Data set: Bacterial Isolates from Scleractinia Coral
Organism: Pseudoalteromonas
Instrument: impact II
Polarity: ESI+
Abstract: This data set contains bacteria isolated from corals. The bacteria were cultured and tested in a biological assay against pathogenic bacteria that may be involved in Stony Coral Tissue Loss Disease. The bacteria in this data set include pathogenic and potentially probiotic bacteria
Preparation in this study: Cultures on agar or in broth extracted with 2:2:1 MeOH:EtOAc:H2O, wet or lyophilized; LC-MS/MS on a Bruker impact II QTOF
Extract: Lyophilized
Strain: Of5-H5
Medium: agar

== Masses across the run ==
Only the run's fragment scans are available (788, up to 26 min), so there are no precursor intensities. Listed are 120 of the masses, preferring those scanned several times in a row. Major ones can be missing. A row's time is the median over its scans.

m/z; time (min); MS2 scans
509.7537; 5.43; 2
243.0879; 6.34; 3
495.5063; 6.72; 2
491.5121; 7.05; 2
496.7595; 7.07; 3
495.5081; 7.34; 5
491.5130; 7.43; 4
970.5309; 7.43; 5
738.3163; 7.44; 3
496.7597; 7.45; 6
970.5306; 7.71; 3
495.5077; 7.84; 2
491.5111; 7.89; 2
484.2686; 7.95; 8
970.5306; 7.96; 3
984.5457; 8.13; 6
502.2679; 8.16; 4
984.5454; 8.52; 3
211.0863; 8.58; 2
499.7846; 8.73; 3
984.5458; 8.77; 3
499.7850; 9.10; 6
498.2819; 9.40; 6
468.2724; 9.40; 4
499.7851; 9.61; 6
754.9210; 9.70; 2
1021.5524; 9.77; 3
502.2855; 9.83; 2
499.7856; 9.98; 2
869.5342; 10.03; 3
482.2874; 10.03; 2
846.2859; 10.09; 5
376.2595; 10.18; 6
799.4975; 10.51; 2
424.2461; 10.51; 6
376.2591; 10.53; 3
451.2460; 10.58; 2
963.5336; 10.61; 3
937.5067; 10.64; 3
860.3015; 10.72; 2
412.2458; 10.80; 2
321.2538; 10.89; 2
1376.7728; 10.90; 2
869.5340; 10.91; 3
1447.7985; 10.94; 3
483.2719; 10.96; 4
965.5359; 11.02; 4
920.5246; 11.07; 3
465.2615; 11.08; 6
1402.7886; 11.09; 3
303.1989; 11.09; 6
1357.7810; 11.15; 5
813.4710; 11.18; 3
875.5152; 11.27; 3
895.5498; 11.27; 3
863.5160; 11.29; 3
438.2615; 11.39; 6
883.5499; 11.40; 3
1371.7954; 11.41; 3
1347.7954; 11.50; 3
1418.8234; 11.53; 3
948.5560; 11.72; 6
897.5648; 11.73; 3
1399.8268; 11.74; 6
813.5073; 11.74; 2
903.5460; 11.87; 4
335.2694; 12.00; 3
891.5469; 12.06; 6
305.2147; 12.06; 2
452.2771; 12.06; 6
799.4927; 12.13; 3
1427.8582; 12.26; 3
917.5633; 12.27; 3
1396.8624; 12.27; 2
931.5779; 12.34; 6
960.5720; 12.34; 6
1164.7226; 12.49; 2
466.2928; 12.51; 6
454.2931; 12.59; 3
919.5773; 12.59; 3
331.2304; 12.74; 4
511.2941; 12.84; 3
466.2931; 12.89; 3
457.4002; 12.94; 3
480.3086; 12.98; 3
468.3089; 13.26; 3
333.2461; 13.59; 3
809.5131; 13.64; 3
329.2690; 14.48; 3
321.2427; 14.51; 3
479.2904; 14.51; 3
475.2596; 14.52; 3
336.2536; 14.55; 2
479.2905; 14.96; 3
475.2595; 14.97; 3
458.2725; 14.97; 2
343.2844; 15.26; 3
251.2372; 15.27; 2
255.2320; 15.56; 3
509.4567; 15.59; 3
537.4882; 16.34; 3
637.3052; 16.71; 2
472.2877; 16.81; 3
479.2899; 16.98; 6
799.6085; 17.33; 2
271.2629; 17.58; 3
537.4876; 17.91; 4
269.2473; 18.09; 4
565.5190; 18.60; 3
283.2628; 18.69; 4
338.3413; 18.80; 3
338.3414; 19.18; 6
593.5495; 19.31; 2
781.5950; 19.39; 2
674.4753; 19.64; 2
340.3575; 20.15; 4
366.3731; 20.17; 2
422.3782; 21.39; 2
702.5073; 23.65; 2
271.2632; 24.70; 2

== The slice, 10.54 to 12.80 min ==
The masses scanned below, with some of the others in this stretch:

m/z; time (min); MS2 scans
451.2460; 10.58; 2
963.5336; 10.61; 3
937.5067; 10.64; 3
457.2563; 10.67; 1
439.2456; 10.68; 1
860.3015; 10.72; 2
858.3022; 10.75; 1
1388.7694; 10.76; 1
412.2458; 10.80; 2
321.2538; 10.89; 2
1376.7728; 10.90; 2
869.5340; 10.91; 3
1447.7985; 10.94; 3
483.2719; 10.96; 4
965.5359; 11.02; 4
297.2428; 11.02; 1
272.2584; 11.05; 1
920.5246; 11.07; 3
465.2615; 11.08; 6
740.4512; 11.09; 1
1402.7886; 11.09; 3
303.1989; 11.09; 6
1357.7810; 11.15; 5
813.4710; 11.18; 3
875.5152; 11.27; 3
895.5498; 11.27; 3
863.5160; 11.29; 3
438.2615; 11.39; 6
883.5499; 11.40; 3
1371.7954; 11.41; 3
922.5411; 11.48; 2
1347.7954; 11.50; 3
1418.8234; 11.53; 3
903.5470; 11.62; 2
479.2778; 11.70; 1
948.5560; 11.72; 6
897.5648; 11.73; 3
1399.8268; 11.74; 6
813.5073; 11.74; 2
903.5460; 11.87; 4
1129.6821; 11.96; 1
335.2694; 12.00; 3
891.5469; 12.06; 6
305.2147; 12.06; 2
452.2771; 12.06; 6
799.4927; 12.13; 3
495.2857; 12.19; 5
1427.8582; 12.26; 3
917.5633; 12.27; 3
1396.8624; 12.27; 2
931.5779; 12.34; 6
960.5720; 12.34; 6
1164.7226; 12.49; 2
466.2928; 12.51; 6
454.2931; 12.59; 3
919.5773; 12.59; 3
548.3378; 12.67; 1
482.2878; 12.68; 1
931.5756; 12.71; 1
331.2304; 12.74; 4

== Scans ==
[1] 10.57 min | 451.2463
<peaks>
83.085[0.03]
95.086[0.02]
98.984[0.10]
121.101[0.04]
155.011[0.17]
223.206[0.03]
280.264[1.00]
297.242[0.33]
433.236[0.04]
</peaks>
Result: Best ion formula, uncertain: C21H40O8P+.

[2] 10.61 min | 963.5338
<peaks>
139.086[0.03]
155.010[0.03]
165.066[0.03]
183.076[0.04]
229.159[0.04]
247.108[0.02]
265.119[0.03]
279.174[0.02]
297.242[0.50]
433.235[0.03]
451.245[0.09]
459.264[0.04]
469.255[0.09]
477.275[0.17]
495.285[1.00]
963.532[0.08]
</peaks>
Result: Best ion formula, uncertain: C44H76N8NaO14+. Another ion of the same compound would help confirm this. Confidence 0.66.
Peak assignments:
  183.076: C8H11N2O3+
  297.242: C18H33O3+
  963.532: precursor

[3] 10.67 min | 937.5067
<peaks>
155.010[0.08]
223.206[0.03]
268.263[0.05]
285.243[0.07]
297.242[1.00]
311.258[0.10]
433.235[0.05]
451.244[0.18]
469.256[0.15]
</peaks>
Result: The ion is C42H83O18P2+. Confidence 0.92. Likely class: Glycerophospholipids.
Peak assignments:
  155.010: C3H8O5P+
  285.243: C17H33O3+
  297.242: C18H33O3+
  311.258: C19H35O3+

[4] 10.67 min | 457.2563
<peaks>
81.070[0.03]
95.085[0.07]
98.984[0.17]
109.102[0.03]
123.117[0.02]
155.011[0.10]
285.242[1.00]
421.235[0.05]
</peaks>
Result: Tentatively the lipid LPG 14:0 (C20H41O9P, [M+H]+). Confidence 0.66.
Peak assignments:
  95.085: C7H11+
  98.984: H4O4P+
  155.011: C3H8O5P+
  285.242: C17H33O3+
  421.235: C20H38O7P+ loss of 2 H2O

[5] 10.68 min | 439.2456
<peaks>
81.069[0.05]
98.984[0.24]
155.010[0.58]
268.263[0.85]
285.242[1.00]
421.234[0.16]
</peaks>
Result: Elutes with scan 4, and the two masses fit one molecule, C20H41O9P, as [M+H]+ there and [M+H-H2O]+ here. That would make the ion C20H40O8P+.
Peak assignments:
  81.069: C6H9+
  98.984: H4O4P+
  155.010: C3H8O5P+
  285.242: C17H33O3+
  421.234: C20H38O7P+ loss of H2O

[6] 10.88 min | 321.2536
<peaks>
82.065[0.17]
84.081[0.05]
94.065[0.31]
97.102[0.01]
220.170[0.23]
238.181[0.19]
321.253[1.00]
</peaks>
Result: Best ion formula, uncertain: C19H33N2O2+. Confidence 0.82.
Peak assignments:
  82.065: C5H8N+
  84.081: C5H10N+
  94.065: C6H8N+
  220.170: C14H22NO+
  238.181: C14H24NO2+ loss of C5H9N
  321.253: precursor

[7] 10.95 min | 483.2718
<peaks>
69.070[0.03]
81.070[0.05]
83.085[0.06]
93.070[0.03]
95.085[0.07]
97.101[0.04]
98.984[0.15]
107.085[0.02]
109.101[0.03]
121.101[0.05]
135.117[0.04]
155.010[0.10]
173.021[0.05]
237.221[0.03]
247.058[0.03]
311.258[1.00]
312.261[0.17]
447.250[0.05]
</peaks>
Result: The ion is C22H44O9P+. Confidence 1.00. Likely class: Glycerophospholipids.
Peak assignments:
  81.070: C6H9+
  83.085: C6H11+
  95.085: C7H11+
  97.101: C7H13+
  98.984: H4O4P+
  121.101: C9H13+
  155.010: C3H8O5P+
  173.021: C3H10O6P+
  311.258: C19H35O3+
  447.250: C22H40O7P+ loss of 2 H2O

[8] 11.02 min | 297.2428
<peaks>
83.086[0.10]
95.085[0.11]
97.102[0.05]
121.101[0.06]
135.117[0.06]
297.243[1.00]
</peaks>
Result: The ion is C18H33O3+. Confidence 0.99.
Peak assignments:
  83.086: C6H11+
  95.085: C7H11+
  97.102: C7H13+
  121.101: C9H13+
  135.117: C10H15+
  297.243: precursor

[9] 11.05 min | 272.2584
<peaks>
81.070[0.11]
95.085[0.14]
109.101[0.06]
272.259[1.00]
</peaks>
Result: The ion is C16H34NO2+. Confidence 0.98.
Peak assignments:
  81.070: C6H9+
  95.085: C7H11+
  109.101: C8H13+
  272.259: precursor

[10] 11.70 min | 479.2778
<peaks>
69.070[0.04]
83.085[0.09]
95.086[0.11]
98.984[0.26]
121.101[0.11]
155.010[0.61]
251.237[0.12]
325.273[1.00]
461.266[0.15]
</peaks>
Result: The ion is C23H44O8P+. Confidence 0.91. Likely class: Glycerophospholipids.
Peak assignments:
  69.070: C5H9+
  83.085: C6H11+
  95.086: C7H11+
  98.984: H4O4P+
  121.101: C9H13+
  155.010: C3H8O5P+
  251.237: C17H31O+
  325.273: C20H37O3+
  461.266: C23H42O7P+ loss of H2O

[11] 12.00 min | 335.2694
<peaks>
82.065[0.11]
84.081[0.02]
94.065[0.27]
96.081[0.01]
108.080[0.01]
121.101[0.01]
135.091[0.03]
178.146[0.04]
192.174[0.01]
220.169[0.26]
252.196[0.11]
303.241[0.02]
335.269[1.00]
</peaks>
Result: Best ion formula, uncertain: C20H35N2O2+. Confidence 0.79.
Peak assignments:
  82.065: C5H8N+
  84.081: C5H10N+
  94.065: C6H8N+
  96.081: C6H10N+
  108.080: C7H10N+
  135.091: C8H11N2+
  178.146: C11H18N2+•
  192.174: C13H22N+
  220.169: C14H22NO+
  252.196: C15H26NO2+ loss of C5H9N
  303.241: C19H31N2O+ loss of CH4O
  335.269: precursor

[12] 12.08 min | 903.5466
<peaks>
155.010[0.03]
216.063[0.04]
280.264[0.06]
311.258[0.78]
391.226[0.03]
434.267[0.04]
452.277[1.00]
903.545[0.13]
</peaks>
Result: Best ion formula, uncertain: C42H85N2O14P2+. Confidence 0.82. Likely class: Glycerophospholipids.
Peak assignments:
  216.063: C5H15NO6P+
  280.264: C18H34NO+
  311.258: C19H35O3+
  903.545: precursor

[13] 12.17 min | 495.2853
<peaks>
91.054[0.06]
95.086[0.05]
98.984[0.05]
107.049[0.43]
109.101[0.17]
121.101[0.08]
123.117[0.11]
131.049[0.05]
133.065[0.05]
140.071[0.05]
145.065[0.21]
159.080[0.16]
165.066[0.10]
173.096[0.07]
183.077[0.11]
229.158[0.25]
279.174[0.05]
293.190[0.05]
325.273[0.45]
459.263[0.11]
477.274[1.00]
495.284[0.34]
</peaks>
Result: Likely formula C29H38N2O5 ([M+H]+, ion C29H39N2O5+). Confidence 0.89.
Peak assignments:
  91.054: C7H7+
  95.086: C7H11+
  107.049: C7H7O+
  109.101: C8H13+
  121.101: C9H13+
  123.117: C9H15+
  131.049: C9H7O+
  133.065: C9H9O+
  140.071: C7H10NO2+
  145.065: C10H9O+
  159.080: C11H11O+
  165.066: C8H9N2O2+
  173.096: C12H13O+
  183.077: C8H11N2O3+
  229.158: C16H21O+
  279.174: C20H23O+
  293.190: C21H25O+
  459.263: C29H35N2O3+ loss of 2 H2O
  477.274: C29H37N2O4+ loss of H2O
  495.284: precursor
Candidates for C29H38N2O5 [M+H]+, with the chance of each:
  Ikarugamycin epoxide, CCC1C(C)CC2C3CC4C=CC(O)=C5C(=O)NC(CCCNC(=O)C=CCC4C3C3OC3C12)C5=O, p=0.14
  Xanthobaccin C, CCC1CC2CC3C4CC=CC(=O)NCCCC5NC(=O)C(=C5O)C(=O)C=CC4CC(=O)C3C2C1C, p=0.05
  not listed, p=0.81

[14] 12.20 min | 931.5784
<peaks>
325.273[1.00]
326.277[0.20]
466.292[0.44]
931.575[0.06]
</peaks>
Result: Best ion formula, uncertain: C44H89N2O14P2+. Confidence 0.81. Likely class: Glycerophospholipids.
Peak assignments:
  325.273: C20H37O3+
  466.292: C22H45NO7P+
  931.575: precursor

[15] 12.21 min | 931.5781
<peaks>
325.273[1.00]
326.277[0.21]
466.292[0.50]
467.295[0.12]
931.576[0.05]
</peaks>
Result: Best ion formula, uncertain: C44H89N2O14P2+. Confidence 0.81. Likely class: Glycerophospholipids.
Peak assignments:
  325.273: C20H37O3+
  466.292: C22H45NO7P+
  931.576: precursor

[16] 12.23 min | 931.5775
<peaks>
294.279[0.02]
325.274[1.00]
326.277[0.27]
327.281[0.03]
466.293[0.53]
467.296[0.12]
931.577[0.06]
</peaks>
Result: Best ion formula, uncertain: C44H89N2O14P2+. Confidence 0.81. Likely class: Glycerophospholipids.
Peak assignments:
  325.274: C20H37O3+
  931.577: precursor

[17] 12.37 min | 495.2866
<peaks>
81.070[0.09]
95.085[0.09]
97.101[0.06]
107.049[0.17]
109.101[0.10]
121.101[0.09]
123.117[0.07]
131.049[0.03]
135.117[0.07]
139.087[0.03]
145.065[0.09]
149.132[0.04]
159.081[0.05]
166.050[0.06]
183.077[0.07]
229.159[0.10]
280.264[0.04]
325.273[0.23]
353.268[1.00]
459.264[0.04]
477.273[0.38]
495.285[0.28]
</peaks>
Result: Best ion formula, uncertain: C29H39N2O5+. This scan alone may not settle the call.

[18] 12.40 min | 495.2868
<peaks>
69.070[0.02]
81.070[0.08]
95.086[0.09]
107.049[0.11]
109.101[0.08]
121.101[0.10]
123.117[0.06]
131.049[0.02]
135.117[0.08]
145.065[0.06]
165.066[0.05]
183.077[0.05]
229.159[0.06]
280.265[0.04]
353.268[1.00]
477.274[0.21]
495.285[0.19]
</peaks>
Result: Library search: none. Candidate ion formulas, none certain: C29H39N2O5+ 0.44. Losses from the precursor: H2O to 477.274. Low-mass fragments fit 135.117 C10H15+, 123.117 C9H15+, 121.101 C9H13+, 109.101 C8H13+, 95.086 C7H11+, 81.070 C6H9+.

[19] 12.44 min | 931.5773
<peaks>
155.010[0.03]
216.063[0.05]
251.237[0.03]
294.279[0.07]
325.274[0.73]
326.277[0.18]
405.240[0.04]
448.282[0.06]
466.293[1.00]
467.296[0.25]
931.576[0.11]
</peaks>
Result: Best ion formula, uncertain: C44H89N2O14P2+. Confidence 0.81. Likely class: Glycerophospholipids.
Peak assignments:
  216.063: C5H15NO6P+
  294.279: C19H36NO+
  325.274: C20H37O3+
  931.576: precursor

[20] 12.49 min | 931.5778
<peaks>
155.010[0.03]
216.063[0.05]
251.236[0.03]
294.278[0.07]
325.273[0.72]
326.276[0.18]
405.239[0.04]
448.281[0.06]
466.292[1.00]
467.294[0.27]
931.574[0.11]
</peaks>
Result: Best ion formula, uncertain: C44H89N2O14P2+. Confidence 0.81. Likely class: Glycerophospholipids.
Peak assignments:
  216.063: C5H15NO6P+
  294.278: C19H36NO+
  325.273: C20H37O3+
  448.281: C22H43NO6P+
  466.292: C22H45NO7P+
  931.574: precursor

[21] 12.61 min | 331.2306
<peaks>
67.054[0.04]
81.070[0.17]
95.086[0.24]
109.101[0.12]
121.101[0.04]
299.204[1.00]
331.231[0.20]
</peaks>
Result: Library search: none. Candidate ion formulas, none certain: C18H35O3S+ 0.51. Assuming C18H35O3S+: assigned product ions: 299.204 C17H31O2S+, 109.101 C8H13+, 95.086 C7H11+, 81.070 C6H9+. Losses from the precursor: CH4O to 299.204.

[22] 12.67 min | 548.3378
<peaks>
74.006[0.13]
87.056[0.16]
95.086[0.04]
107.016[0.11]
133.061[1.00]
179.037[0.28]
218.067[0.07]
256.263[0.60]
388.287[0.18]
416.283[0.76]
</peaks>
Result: Best ion formula, uncertain: C26H50N3O7S+. Confidence 0.77.
Peak assignments:
  74.006: C2H4NS+
  87.056: C3H7N2O+
  95.086: C7H11+
  107.016: C3H7O2S+
  133.061: C4H9N2O3+
  179.037: C6H11O4S+
  218.067: C8H12NO6+
  256.263: C16H34NO+
  416.283: C22H42NO4S+

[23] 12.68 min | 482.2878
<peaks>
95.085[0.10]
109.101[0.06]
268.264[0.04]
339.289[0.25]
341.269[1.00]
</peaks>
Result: The ion is C22H45NO8P+. Confidence 1.00. Likely class: Glycerophospholipids.
Peak assignments:
  95.085: C7H11+
  109.101: C8H13+
  268.264: C17H34NO+
  339.289: C21H39O3+
  341.269: C20H37O4+

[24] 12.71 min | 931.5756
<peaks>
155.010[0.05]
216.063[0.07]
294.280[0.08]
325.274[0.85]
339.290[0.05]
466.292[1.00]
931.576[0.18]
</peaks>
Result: Best ion formula, uncertain: C44H89N2O14P2+. Confidence 0.81. Likely class: Glycerophospholipids.
Peak assignments:
  155.010: C3H8O5P+
  216.063: C5H15NO6P+
  294.280: C19H36NO+
  325.274: C20H37O3+
  339.290: C21H39O3+
  466.292: C22H45NO7P+
  931.576: precursor

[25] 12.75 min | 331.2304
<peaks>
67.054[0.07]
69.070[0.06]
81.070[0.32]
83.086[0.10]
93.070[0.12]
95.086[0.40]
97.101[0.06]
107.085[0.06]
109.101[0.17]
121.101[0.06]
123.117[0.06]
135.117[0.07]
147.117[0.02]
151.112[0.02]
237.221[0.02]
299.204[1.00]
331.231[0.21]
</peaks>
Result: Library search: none. Candidate ion formulas, none certain: C18H35O3S+ 0.55. Assuming C18H35O3S+: fragments: 299.204 C17H31O2S+, 135.117 C10H15+, 123.117 C9H15+, 121.101 C9H13+, 109.101 C8H13+, 107.085 C8H11+, 97.101 C7H13+, 95.086 C7H11+, 93.070 C7H9+, 83.086 C6H11+, 81.070 C6H9+, 69.070 C5H9+, 67.054 C5H7+. Losses from the precursor: CH4O to 299.204.

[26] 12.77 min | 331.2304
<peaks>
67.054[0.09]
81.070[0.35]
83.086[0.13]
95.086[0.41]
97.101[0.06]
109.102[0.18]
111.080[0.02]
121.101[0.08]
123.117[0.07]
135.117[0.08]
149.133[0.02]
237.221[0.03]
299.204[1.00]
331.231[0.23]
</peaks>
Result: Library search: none. Candidate ion formulas, none certain: C18H35O3S+ 0.59. Assuming C18H35O3S+: assigned ions: 299.204 C17H31O2S+, 135.117 C10H15+, 123.117 C9H15+, 121.101 C9H13+, 109.102 C8H13+, 97.101 C7H13+, 95.086 C7H11+, 83.086 C6H11+, 81.070 C6H9+, 67.054 C5H7+. Losses from the precursor: CH4O to 299.204.

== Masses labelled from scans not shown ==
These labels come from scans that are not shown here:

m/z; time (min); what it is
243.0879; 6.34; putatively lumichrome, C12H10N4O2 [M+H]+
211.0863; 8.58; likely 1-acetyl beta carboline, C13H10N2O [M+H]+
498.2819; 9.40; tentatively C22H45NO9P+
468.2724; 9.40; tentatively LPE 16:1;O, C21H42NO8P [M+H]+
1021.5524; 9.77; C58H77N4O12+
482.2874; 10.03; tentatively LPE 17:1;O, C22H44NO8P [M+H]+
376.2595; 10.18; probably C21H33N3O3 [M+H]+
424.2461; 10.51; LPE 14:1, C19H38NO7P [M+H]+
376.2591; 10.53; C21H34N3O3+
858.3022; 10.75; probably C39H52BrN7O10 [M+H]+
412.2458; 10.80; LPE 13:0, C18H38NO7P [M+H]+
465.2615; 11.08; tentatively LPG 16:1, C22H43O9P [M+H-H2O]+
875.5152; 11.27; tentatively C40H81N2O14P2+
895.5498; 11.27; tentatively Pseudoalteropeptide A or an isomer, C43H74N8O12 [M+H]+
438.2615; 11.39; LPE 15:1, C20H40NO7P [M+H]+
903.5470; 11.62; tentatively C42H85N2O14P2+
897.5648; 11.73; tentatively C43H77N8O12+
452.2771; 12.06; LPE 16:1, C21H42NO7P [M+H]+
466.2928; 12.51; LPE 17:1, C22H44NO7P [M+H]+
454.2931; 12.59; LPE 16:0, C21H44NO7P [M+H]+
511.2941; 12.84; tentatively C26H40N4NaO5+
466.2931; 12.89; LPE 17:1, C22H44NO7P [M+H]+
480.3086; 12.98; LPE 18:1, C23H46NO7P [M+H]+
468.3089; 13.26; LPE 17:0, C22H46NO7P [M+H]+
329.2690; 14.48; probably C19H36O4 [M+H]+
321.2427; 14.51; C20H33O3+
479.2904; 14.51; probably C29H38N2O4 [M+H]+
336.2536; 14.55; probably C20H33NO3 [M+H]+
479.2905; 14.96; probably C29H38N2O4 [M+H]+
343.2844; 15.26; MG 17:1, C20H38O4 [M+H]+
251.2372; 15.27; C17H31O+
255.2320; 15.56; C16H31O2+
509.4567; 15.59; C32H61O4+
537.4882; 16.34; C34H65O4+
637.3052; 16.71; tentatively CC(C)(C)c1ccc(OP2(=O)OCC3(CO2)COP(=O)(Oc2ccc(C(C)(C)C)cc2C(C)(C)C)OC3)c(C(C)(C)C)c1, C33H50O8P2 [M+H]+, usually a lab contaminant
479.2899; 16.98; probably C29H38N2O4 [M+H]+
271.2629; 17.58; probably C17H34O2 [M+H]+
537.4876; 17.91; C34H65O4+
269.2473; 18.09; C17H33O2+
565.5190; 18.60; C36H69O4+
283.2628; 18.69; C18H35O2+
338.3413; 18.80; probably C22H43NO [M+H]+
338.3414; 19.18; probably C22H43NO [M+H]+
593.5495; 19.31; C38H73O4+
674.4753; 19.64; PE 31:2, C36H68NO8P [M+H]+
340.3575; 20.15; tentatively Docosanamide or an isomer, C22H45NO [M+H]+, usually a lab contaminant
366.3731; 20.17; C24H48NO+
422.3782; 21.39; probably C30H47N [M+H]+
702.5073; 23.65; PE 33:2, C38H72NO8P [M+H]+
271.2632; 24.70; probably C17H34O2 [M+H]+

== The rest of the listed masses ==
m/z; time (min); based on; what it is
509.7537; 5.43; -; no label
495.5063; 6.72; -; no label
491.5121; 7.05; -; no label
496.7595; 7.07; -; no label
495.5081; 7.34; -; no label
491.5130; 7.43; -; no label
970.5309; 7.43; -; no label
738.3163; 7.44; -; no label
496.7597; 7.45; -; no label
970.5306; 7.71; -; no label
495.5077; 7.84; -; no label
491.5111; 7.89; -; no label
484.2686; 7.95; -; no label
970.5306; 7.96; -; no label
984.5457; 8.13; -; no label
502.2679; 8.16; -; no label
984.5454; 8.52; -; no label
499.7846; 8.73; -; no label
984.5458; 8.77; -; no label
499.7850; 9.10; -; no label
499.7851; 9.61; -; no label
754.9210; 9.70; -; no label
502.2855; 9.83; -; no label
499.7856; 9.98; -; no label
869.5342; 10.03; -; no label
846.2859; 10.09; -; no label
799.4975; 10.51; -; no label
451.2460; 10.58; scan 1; tentatively C21H40O8P+
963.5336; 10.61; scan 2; tentatively C44H76N8NaO14+
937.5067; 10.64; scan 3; C42H83O18P2+
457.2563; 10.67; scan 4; tentatively LPG 14:0, C20H41O9P [M+H]+
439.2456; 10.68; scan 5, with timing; probably [M+H-H2O]+ of the molecule that gives 457.2563 (tentatively LPG 14:0)
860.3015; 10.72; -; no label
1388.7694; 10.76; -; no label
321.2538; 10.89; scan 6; tentatively C19H33N2O2+
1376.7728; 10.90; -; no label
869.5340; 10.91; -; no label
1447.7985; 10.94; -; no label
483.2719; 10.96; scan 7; C22H44O9P+
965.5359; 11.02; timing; probably [2M+H]+ of the molecule that gives 465.2615 (tentatively LPG 16:1)
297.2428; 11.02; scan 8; C18H33O3+
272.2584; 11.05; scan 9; C16H34NO2+
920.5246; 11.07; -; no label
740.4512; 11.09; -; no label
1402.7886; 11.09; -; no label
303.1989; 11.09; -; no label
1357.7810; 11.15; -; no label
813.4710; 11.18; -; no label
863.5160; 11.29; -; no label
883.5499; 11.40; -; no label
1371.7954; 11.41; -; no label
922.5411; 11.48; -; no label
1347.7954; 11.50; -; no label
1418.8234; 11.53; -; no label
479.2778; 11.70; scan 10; C23H44O8P+
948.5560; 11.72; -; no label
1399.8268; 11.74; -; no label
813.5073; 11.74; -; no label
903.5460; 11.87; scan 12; tentatively C42H85N2O14P2+
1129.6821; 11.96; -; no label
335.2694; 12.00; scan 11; tentatively C20H35N2O2+
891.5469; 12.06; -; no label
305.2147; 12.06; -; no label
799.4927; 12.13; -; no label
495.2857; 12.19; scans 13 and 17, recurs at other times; probably C29H38N2O5 [M+H]+ (perhaps background, or a peak's tail)
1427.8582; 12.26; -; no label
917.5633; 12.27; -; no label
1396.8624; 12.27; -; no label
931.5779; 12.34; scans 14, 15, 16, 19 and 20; tentatively C44H89N2O14P2+
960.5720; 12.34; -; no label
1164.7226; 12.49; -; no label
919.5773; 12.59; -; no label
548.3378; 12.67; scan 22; tentatively C26H50N3O7S+
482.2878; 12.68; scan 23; C22H45NO8P+
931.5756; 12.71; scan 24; tentatively C44H89N2O14P2+
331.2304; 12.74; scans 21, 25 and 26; no label
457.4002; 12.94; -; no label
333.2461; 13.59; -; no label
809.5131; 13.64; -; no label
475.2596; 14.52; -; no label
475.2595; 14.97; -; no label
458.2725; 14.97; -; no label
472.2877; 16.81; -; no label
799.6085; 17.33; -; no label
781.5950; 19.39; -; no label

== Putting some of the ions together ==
- At 10.67 min, 2 masses probably come from one molecule, tentatively LPG 14:0 (C20H41O9P): 457.2563 [M+H]+ and 439.2456 [M+H-H2O]+.
- At 11.08 min, 2 masses probably come from one molecule, tentatively LPG 16:1 (C22H43O9P): 465.2615 [M+H-H2O]+ and 965.5359 [2M+H]+.